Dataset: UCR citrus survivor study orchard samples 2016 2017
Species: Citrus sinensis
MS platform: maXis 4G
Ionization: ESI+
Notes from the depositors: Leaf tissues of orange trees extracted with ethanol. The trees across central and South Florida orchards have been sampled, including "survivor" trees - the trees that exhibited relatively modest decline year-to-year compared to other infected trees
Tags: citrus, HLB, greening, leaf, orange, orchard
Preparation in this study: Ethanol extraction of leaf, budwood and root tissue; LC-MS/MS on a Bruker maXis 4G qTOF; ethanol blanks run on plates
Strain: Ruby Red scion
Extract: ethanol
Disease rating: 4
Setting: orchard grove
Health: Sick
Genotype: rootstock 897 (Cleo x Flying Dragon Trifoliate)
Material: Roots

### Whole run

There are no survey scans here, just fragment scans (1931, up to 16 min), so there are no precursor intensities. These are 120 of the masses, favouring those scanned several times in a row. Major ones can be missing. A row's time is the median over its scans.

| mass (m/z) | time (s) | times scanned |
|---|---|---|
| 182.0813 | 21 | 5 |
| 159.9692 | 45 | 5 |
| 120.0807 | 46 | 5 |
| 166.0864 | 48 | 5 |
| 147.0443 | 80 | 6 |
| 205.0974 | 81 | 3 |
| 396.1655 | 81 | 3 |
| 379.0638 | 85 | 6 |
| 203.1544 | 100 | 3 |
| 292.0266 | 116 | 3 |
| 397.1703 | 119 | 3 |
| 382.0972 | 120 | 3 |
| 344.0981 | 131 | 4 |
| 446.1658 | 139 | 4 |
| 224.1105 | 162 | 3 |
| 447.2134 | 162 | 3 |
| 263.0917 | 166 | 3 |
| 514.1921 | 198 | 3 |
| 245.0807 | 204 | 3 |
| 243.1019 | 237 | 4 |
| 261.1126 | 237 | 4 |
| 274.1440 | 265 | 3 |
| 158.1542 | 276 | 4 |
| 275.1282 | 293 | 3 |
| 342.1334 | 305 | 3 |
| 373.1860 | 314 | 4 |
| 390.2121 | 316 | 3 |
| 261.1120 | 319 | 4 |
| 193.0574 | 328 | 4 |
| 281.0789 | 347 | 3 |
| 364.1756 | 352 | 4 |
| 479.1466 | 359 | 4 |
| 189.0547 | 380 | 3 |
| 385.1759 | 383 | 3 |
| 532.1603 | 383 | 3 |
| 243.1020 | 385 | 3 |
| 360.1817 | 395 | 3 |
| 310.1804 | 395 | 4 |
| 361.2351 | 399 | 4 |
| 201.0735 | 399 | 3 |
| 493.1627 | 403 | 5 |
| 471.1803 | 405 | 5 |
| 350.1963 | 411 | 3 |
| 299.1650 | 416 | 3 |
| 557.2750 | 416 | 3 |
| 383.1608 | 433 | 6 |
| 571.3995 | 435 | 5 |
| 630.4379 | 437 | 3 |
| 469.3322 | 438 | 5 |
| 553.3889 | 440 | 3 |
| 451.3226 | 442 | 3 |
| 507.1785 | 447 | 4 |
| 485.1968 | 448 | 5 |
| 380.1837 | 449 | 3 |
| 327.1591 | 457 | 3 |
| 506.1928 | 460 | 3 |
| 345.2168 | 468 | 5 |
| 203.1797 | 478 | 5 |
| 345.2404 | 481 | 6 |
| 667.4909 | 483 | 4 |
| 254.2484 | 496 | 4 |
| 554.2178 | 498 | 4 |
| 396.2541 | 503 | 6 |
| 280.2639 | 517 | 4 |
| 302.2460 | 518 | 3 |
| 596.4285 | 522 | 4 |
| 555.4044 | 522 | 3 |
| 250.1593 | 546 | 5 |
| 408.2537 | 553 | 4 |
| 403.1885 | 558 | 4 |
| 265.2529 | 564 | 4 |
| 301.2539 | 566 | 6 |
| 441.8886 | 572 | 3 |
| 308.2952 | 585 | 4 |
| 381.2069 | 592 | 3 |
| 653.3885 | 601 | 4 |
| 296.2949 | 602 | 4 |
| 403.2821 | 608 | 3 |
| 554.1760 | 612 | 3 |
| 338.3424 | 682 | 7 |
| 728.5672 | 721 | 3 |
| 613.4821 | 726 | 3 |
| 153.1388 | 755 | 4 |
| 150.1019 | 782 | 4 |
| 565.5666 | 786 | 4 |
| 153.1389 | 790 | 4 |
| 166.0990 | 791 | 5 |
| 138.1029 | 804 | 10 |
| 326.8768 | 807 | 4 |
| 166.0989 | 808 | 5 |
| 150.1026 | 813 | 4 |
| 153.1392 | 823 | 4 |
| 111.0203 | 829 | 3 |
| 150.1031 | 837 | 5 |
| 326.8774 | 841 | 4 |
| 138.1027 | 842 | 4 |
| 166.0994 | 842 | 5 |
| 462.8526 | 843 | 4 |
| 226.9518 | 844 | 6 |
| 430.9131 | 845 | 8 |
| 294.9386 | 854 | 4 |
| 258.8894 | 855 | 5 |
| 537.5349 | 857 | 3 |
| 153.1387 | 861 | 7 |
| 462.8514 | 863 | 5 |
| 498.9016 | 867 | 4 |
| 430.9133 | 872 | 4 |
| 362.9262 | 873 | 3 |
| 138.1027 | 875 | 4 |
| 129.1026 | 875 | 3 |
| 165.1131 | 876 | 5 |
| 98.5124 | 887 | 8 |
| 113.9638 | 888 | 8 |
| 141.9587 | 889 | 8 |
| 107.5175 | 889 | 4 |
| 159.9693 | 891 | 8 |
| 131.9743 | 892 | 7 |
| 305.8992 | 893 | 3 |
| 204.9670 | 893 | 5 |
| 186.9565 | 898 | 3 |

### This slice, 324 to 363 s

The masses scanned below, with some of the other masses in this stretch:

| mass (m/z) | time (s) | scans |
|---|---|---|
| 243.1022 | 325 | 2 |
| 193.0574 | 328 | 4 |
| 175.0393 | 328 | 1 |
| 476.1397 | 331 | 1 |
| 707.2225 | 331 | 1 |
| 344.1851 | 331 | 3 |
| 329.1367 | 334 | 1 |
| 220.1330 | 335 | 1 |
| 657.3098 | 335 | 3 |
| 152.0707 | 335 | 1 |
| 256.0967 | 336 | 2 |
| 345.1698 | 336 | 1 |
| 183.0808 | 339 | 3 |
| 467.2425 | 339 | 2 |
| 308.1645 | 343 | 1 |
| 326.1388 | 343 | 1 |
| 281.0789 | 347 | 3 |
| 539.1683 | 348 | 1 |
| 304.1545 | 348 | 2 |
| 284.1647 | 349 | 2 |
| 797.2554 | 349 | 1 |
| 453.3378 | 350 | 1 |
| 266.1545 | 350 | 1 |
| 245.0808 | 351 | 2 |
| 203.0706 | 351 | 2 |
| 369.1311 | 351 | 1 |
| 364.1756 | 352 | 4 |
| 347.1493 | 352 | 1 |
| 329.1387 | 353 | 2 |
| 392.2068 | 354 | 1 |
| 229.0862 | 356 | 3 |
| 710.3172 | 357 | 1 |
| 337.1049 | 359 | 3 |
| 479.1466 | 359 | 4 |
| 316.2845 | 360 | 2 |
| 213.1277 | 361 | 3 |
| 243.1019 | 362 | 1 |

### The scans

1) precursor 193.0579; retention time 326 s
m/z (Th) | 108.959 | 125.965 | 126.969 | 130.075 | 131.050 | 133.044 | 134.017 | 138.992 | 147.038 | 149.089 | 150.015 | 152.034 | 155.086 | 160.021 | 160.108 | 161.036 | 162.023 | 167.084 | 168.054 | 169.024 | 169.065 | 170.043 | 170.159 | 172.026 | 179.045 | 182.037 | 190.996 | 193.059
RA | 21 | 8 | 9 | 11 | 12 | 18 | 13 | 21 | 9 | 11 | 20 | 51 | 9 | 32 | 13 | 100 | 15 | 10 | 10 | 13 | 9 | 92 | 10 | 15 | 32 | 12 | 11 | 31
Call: Formula: undetermined. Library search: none.

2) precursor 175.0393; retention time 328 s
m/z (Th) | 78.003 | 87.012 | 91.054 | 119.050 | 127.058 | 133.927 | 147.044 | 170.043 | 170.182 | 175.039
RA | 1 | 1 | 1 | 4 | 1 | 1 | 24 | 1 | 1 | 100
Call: The ion is C10H7O3+.

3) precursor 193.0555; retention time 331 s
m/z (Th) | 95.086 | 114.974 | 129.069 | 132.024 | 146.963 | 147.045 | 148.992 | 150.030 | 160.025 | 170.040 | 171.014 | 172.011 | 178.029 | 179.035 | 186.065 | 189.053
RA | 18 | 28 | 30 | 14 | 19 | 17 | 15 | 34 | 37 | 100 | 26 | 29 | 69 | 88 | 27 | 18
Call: Formula: undetermined. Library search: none.

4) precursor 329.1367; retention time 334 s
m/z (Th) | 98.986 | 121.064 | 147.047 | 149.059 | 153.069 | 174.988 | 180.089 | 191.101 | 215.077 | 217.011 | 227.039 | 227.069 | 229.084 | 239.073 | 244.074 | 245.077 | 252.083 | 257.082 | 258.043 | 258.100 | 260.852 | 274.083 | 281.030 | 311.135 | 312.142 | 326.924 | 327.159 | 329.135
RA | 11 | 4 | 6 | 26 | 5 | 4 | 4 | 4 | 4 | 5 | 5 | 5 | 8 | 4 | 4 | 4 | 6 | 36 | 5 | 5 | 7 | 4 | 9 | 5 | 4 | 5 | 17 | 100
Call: Peaks explained: 229.084 C12H14NaO3+, 227.069 C12H12NaO3+, 217.011 C9H6NaO5+, 153.069 C12H9+. Ion formula probably C17H22NaO5+.

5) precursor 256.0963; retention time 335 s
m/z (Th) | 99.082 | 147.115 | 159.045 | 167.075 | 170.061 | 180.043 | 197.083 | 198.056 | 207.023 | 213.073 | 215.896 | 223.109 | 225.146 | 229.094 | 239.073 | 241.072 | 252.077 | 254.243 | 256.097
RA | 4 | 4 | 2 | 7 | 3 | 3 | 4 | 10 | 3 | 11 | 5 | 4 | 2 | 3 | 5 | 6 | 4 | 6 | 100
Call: The ion is C15H14NO3+. This scan alone may not settle the call.

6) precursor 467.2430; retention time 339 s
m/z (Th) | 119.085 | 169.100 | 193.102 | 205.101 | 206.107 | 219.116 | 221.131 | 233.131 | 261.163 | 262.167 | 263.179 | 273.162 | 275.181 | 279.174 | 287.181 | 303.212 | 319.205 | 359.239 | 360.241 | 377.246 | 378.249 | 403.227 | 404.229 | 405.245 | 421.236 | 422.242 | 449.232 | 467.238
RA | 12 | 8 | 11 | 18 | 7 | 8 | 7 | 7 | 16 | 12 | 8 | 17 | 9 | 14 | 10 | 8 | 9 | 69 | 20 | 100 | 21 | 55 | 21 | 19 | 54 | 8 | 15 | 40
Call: Losses from the precursor: H2O to 449.232, CH2O2 + H2O to 403.227. Ion formula probably C28H35O6+.

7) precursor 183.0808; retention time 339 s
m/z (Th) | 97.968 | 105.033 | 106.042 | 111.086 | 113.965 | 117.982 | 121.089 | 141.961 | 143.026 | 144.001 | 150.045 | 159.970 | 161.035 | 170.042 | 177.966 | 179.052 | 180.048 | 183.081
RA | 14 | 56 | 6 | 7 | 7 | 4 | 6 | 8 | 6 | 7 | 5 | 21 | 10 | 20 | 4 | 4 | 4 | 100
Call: Losses from the precursor: C6H6 to 105.033. [M+H]+ of C13H10O, probably Benzophenone, O=C(c1ccccc1)c1ccccc1.

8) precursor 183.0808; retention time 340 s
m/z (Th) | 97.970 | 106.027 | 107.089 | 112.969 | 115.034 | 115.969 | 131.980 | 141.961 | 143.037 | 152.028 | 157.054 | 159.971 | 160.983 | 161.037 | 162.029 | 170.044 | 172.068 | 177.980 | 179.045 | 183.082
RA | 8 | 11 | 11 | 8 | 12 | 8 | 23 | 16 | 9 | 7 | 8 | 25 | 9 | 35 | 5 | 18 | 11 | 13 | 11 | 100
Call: The ion is C13H11O+. This scan alone may not settle the call. Some main peaks are unassigned, so the spectrum may be mixed.

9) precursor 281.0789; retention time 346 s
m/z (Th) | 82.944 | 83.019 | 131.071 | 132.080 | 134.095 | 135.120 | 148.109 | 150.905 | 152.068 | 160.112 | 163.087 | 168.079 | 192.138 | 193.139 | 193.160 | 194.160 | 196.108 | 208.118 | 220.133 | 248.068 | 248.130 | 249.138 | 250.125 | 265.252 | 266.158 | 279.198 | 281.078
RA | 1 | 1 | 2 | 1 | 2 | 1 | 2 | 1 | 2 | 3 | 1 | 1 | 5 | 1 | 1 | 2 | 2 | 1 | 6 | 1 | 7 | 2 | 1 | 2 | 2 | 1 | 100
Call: Ion formula probably C15H14NaO4+. This scan alone may not settle the call.

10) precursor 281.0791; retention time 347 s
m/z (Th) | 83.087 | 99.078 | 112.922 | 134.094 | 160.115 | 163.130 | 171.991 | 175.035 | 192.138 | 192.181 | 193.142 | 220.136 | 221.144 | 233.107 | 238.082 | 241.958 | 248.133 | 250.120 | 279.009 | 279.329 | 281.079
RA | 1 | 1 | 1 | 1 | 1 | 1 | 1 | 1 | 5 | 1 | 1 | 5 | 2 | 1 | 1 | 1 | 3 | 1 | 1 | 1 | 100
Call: Ion formula probably C15H14NaO4+. This scan alone may not settle the call.

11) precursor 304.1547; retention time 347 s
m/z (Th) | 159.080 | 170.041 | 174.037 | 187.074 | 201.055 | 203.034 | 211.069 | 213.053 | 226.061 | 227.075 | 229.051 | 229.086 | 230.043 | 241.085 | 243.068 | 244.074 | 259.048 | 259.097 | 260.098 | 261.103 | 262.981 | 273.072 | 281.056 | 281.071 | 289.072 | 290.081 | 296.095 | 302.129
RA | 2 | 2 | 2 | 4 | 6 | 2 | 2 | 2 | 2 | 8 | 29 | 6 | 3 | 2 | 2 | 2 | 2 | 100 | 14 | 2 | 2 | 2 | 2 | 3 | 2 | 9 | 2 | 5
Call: Losses from the precursor: C2H7N to 259.097. Assigned ions: 259.097 C15H15O4+, 229.086 C14H13O3+. Ion formula probably C17H22NO4+.

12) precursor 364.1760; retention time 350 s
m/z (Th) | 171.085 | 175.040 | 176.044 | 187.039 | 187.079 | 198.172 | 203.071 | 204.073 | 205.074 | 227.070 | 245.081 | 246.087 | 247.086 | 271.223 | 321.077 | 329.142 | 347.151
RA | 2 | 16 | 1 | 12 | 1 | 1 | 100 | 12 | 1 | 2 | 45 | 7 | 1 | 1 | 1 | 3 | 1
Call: Ion C19H26NO6+, likely [M+NH4]+ of C19H22O6; structure open. Class: Coumarins and derivatives.
Chance of each structure for C19H22O6 [M+NH4]+: CC(C)CC(=O)OC1C(O)c2c(ccc3ccc(=O)oc23)OC1(C)C 0.08; CC(C)CC(=O)OC1c2c(ccc3ccc(=O)oc23)OC(C)(C)C1O 0.04; CCC(C)C(=O)OC1c2c(ccc3ccc(=O)oc23)OC(C)(C)C1O 0.03; other 0.85

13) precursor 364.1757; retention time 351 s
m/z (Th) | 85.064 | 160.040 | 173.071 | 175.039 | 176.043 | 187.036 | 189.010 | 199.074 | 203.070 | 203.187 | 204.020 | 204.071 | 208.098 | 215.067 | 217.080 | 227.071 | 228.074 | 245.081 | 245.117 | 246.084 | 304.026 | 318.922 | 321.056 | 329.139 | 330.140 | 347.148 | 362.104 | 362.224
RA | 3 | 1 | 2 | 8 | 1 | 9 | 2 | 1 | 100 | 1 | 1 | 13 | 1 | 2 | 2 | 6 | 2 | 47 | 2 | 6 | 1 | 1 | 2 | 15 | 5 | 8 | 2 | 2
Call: Losses from the precursor: H2O + NH3 to 329.139. Fragments: 329.139 C19H21O5+, 245.081 C14H13O4+, 203.070 C12H11O3+, 175.039 C10H7O3+. Ion C19H26NO6+, likely [M+NH4]+ of C19H22O6; structure open.
Chance of each structure for C19H22O6 [M+NH4]+: CC(C)CC(=O)OC1C(O)c2c(ccc3ccc(=O)oc23)OC1(C)C 0.08; CC(C)CC(=O)OC1c2c(ccc3ccc(=O)oc23)OC(C)(C)C1O 0.04; CCC(C)C(=O)OC1c2c(ccc3ccc(=O)oc23)OC(C)(C)C1O 0.03; other 0.85

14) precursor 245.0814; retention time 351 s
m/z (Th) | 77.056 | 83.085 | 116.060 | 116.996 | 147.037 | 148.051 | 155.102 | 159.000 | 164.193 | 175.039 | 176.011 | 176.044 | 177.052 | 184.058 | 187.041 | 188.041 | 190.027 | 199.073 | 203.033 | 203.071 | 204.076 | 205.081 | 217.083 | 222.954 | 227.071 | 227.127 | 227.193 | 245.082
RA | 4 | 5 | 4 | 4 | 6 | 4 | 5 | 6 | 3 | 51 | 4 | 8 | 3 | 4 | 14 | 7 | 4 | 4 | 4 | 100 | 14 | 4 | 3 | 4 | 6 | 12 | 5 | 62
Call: Losses from the precursor: C2H2O to 203.071. The ion is C14H13O4+. This scan alone may not settle the call.
Chance of each structure: Apiumetin, C=C(C)C1Cc2cc3ccc(=O)oc3c(O)c2O1 as [M+H]+ 0.12; C=C(C)C1Cc2c(c(O)cc3ccc(=O)oc23)O1 as [M+H]+ 0.08; Norbraylin, CC1(C)C=Cc2c(c(O)cc3ccc(=O)oc23)O1 as [M+H]+ 0.06; Khellactone, CC1(C)Oc2ccc3ccc(=O)oc3c2C(O)C1O as [M+H-H2O]+ 0.06; other 0.68

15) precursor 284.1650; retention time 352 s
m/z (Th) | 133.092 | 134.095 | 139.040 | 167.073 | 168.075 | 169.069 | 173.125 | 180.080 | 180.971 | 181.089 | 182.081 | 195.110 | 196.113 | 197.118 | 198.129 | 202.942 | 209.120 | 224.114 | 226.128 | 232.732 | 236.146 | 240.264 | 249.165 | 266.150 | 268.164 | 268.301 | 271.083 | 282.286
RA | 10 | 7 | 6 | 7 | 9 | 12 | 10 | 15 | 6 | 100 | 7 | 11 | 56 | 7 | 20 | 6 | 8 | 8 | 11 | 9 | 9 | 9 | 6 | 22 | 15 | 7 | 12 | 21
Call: Ion C18H22NO2+, likely [M+H]+ of C18H21NO2; structure open.

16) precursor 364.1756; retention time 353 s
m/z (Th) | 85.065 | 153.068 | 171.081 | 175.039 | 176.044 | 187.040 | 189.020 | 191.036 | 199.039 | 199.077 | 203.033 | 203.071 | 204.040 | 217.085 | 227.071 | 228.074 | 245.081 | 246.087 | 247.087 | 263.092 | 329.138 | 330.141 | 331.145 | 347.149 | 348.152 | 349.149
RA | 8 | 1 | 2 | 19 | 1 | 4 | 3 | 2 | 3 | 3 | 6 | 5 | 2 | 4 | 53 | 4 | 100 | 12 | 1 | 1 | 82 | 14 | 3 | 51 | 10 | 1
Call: Losses from the precursor: NH3 to 347.149, H2O + NH3 to 329.138. Assigned ions: 347.149 C19H23O6+, 329.138 C19H21O5+, 245.081 C14H13O4+, 175.039 C10H7O3+. Tentatively CC(C)CC(=O)OC1C(O)c2c(ccc3ccc(=O)oc23)OC1(C)C or a related isomer (C19H22O6, [M+NH4]+).
Chance of each structure for C19H22O6 [M+NH4]+: CC(C)CC(=O)OC1C(O)c2c(ccc3ccc(=O)oc23)OC1(C)C 0.34; CC(C)CC(=O)OC1c2c(ccc3ccc(=O)oc23)OC(C)(C)C1O 0.08; CCC(C)C(=O)OC1C(O)c2c(ccc3ccc(=O)oc23)OC1(C)C 0.06; CCC(C)C(=O)OC1c2c(ccc3ccc(=O)oc23)OC(C)(C)C1O 0.03; other 0.49

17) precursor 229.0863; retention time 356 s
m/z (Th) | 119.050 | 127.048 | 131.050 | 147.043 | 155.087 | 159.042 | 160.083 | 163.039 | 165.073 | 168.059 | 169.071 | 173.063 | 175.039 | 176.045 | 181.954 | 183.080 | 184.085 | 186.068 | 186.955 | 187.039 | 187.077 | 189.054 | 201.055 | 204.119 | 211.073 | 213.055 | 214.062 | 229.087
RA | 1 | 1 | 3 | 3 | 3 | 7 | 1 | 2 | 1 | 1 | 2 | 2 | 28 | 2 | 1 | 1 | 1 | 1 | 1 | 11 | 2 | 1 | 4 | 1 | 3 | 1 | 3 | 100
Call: Losses from the precursor: C2H4 to 201.055, C3H6 to 187.039. Ion C14H13O3+, likely [M+H]+ of C14H12O3; structure open.
Chance of each structure for C14H12O3 [M+H]+: Seselin, CC1(C)C=Cc2c(ccc3ccc(=O)oc23)O1 0.09; angenomalin, C=C(C)C1Cc2c(ccc3ccc(=O)oc23)O1 0.07; other 0.84

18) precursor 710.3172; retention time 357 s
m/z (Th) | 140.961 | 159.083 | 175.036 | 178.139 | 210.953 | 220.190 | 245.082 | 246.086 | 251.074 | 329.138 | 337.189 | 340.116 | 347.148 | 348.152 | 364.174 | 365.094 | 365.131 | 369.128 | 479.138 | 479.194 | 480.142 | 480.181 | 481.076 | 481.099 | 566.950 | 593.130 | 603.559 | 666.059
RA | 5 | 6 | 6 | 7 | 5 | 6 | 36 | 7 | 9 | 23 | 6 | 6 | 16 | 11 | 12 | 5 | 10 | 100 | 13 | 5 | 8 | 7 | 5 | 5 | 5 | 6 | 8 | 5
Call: Ion C38H48NO12+, likely [2M+NH4]+ of C19H22O6; structure open. This ion alone may not settle the call.

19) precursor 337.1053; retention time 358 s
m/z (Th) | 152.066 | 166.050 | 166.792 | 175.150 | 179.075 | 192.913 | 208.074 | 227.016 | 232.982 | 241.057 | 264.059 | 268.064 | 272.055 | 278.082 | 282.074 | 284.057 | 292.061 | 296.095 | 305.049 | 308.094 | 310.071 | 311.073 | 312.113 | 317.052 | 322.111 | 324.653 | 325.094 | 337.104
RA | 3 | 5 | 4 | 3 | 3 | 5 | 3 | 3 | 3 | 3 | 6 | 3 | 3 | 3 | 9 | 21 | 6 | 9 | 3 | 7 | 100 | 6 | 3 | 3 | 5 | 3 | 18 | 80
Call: Ion formula probably C18H18NaO5+. This ion alone may not settle the call. Some main peaks are unassigned, so the spectrum may be mixed.

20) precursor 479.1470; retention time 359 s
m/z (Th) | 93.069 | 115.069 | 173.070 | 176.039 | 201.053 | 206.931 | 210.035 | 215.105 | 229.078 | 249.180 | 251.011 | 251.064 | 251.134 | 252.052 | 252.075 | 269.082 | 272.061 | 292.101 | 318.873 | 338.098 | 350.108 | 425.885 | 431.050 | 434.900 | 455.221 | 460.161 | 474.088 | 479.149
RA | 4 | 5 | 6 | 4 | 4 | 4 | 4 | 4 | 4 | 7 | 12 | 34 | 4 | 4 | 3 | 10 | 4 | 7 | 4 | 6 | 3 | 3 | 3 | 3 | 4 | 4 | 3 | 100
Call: The ion is C28H24NaO6+. This scan alone may not settle the call.

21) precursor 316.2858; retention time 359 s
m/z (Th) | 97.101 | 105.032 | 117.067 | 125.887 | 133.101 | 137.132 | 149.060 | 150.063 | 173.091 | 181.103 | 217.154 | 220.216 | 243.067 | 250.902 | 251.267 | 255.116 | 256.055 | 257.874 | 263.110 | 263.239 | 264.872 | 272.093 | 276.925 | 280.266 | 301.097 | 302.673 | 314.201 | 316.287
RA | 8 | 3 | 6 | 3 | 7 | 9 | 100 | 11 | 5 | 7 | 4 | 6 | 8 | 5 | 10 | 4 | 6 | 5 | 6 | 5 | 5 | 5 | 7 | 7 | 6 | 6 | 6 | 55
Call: Ion formula probably C18H38NO3+. This scan alone may not settle the call.

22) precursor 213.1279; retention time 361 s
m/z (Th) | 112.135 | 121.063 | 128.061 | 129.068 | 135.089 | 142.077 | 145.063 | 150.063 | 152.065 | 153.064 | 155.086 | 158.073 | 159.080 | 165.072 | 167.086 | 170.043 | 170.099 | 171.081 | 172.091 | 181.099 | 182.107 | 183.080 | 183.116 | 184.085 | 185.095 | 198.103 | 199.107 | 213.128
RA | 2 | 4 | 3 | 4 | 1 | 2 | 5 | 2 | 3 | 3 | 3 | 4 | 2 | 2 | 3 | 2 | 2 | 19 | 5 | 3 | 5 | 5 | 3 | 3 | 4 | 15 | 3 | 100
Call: Losses from the precursor: C3H6 to 171.081, C2H6O to 167.086. The ion is C15H17O+. This scan alone may not settle the call.
Chance of each structure for C15H16O [M+H]+: Pyrocurzerenone, CC1=Cc2c(c(C)cc3occ(C)c23)CC1 0.31; 7-methoxy-1-methyl-4,9-dihydro-3H-fluorene, COc1ccc2c(c1)CC1=C2CCC=C1C 0.03; other 0.66

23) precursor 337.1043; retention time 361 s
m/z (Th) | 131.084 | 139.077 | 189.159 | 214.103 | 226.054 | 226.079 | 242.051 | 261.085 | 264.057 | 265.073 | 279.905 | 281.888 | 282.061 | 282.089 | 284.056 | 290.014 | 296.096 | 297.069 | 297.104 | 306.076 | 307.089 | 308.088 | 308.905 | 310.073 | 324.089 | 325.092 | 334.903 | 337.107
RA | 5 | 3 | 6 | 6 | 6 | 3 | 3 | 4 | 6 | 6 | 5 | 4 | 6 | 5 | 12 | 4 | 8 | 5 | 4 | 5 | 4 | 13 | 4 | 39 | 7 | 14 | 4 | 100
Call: Ion formula probably C18H18NaO5+. This ion alone may not settle the call.

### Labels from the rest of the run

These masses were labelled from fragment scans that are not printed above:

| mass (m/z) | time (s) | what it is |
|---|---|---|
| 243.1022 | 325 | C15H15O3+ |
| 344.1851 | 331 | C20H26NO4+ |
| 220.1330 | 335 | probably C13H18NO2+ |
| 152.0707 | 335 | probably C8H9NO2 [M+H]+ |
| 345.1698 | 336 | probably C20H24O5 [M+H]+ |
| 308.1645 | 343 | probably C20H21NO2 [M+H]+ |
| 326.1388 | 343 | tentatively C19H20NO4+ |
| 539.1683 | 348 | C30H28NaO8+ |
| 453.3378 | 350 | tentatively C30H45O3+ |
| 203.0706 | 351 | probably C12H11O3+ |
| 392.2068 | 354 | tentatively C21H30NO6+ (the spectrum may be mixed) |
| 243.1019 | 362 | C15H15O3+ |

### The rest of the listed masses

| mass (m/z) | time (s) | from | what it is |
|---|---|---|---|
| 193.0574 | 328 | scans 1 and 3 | unassigned |
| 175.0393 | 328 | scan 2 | C10H7O3+ |
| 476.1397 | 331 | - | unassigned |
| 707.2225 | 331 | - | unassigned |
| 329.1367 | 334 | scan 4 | tentatively C17H22NaO5+ |
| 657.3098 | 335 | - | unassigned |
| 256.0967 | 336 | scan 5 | probably C15H14NO3+ |
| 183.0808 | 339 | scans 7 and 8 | likely Benzophenone, C13H10O [M+H]+, usually a lab contaminant |
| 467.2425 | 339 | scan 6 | tentatively C28H35O6+ |
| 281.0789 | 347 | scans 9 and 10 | tentatively C15H14NaO4+ |
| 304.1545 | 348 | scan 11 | tentatively C17H22NO4+ |
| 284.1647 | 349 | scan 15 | probably C18H21NO2 [M+H]+ |
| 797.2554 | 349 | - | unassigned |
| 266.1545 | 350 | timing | probably [M+H-H2O]+ of the molecule that gives 284.1647 (C18H21NO2) |
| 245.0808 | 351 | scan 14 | probably C14H13O4+ |
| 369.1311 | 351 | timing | probably [M+Na]+ of the molecule that gives 364.1756 (C19H22O6) |
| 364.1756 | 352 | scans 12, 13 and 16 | tentatively CC(C)CC(=O)OC1C(O)c2c(ccc3ccc(=O)oc23)OC1(C)C or an isomer, C19H22O6 [M+NH4]+ |
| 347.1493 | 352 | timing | probably [M+H]+ of the molecule that gives 364.1756 (C19H22O6) |
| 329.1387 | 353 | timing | probably [M+H-H2O]+ of the molecule that gives 364.1756 (C19H22O6) |
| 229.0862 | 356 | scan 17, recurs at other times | probably C14H12O3 [M+H]+ (perhaps background, or a peak's tail) |
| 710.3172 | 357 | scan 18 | probably C19H22O6 [2M+NH4]+ |
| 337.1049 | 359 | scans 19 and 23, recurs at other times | tentatively C18H18NaO5+ (the spectrum may be mixed) (perhaps background, or a peak's tail) |
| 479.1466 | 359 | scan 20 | probably C28H24NaO6+ |
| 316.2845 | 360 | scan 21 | tentatively C18H38NO3+ |
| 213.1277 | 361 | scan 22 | probably C15H17O+ |

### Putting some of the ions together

- At 349 s, 2 masses probably come from one molecule, C18H21NO2: 284.1647 [M+H]+ and 266.1545 [M+H-H2O]+.
- At 352 s, 4 masses probably come from one molecule, tentatively CC(C)CC(=O)OC1C(O)c2c(ccc3ccc(=O)oc23)OC1(C)C or an isomer (C19H22O6): 364.1756 [M+NH4]+, 347.1493 [M+H]+, 369.1311 [M+Na]+ and 329.1387 [M+H-H2O]+.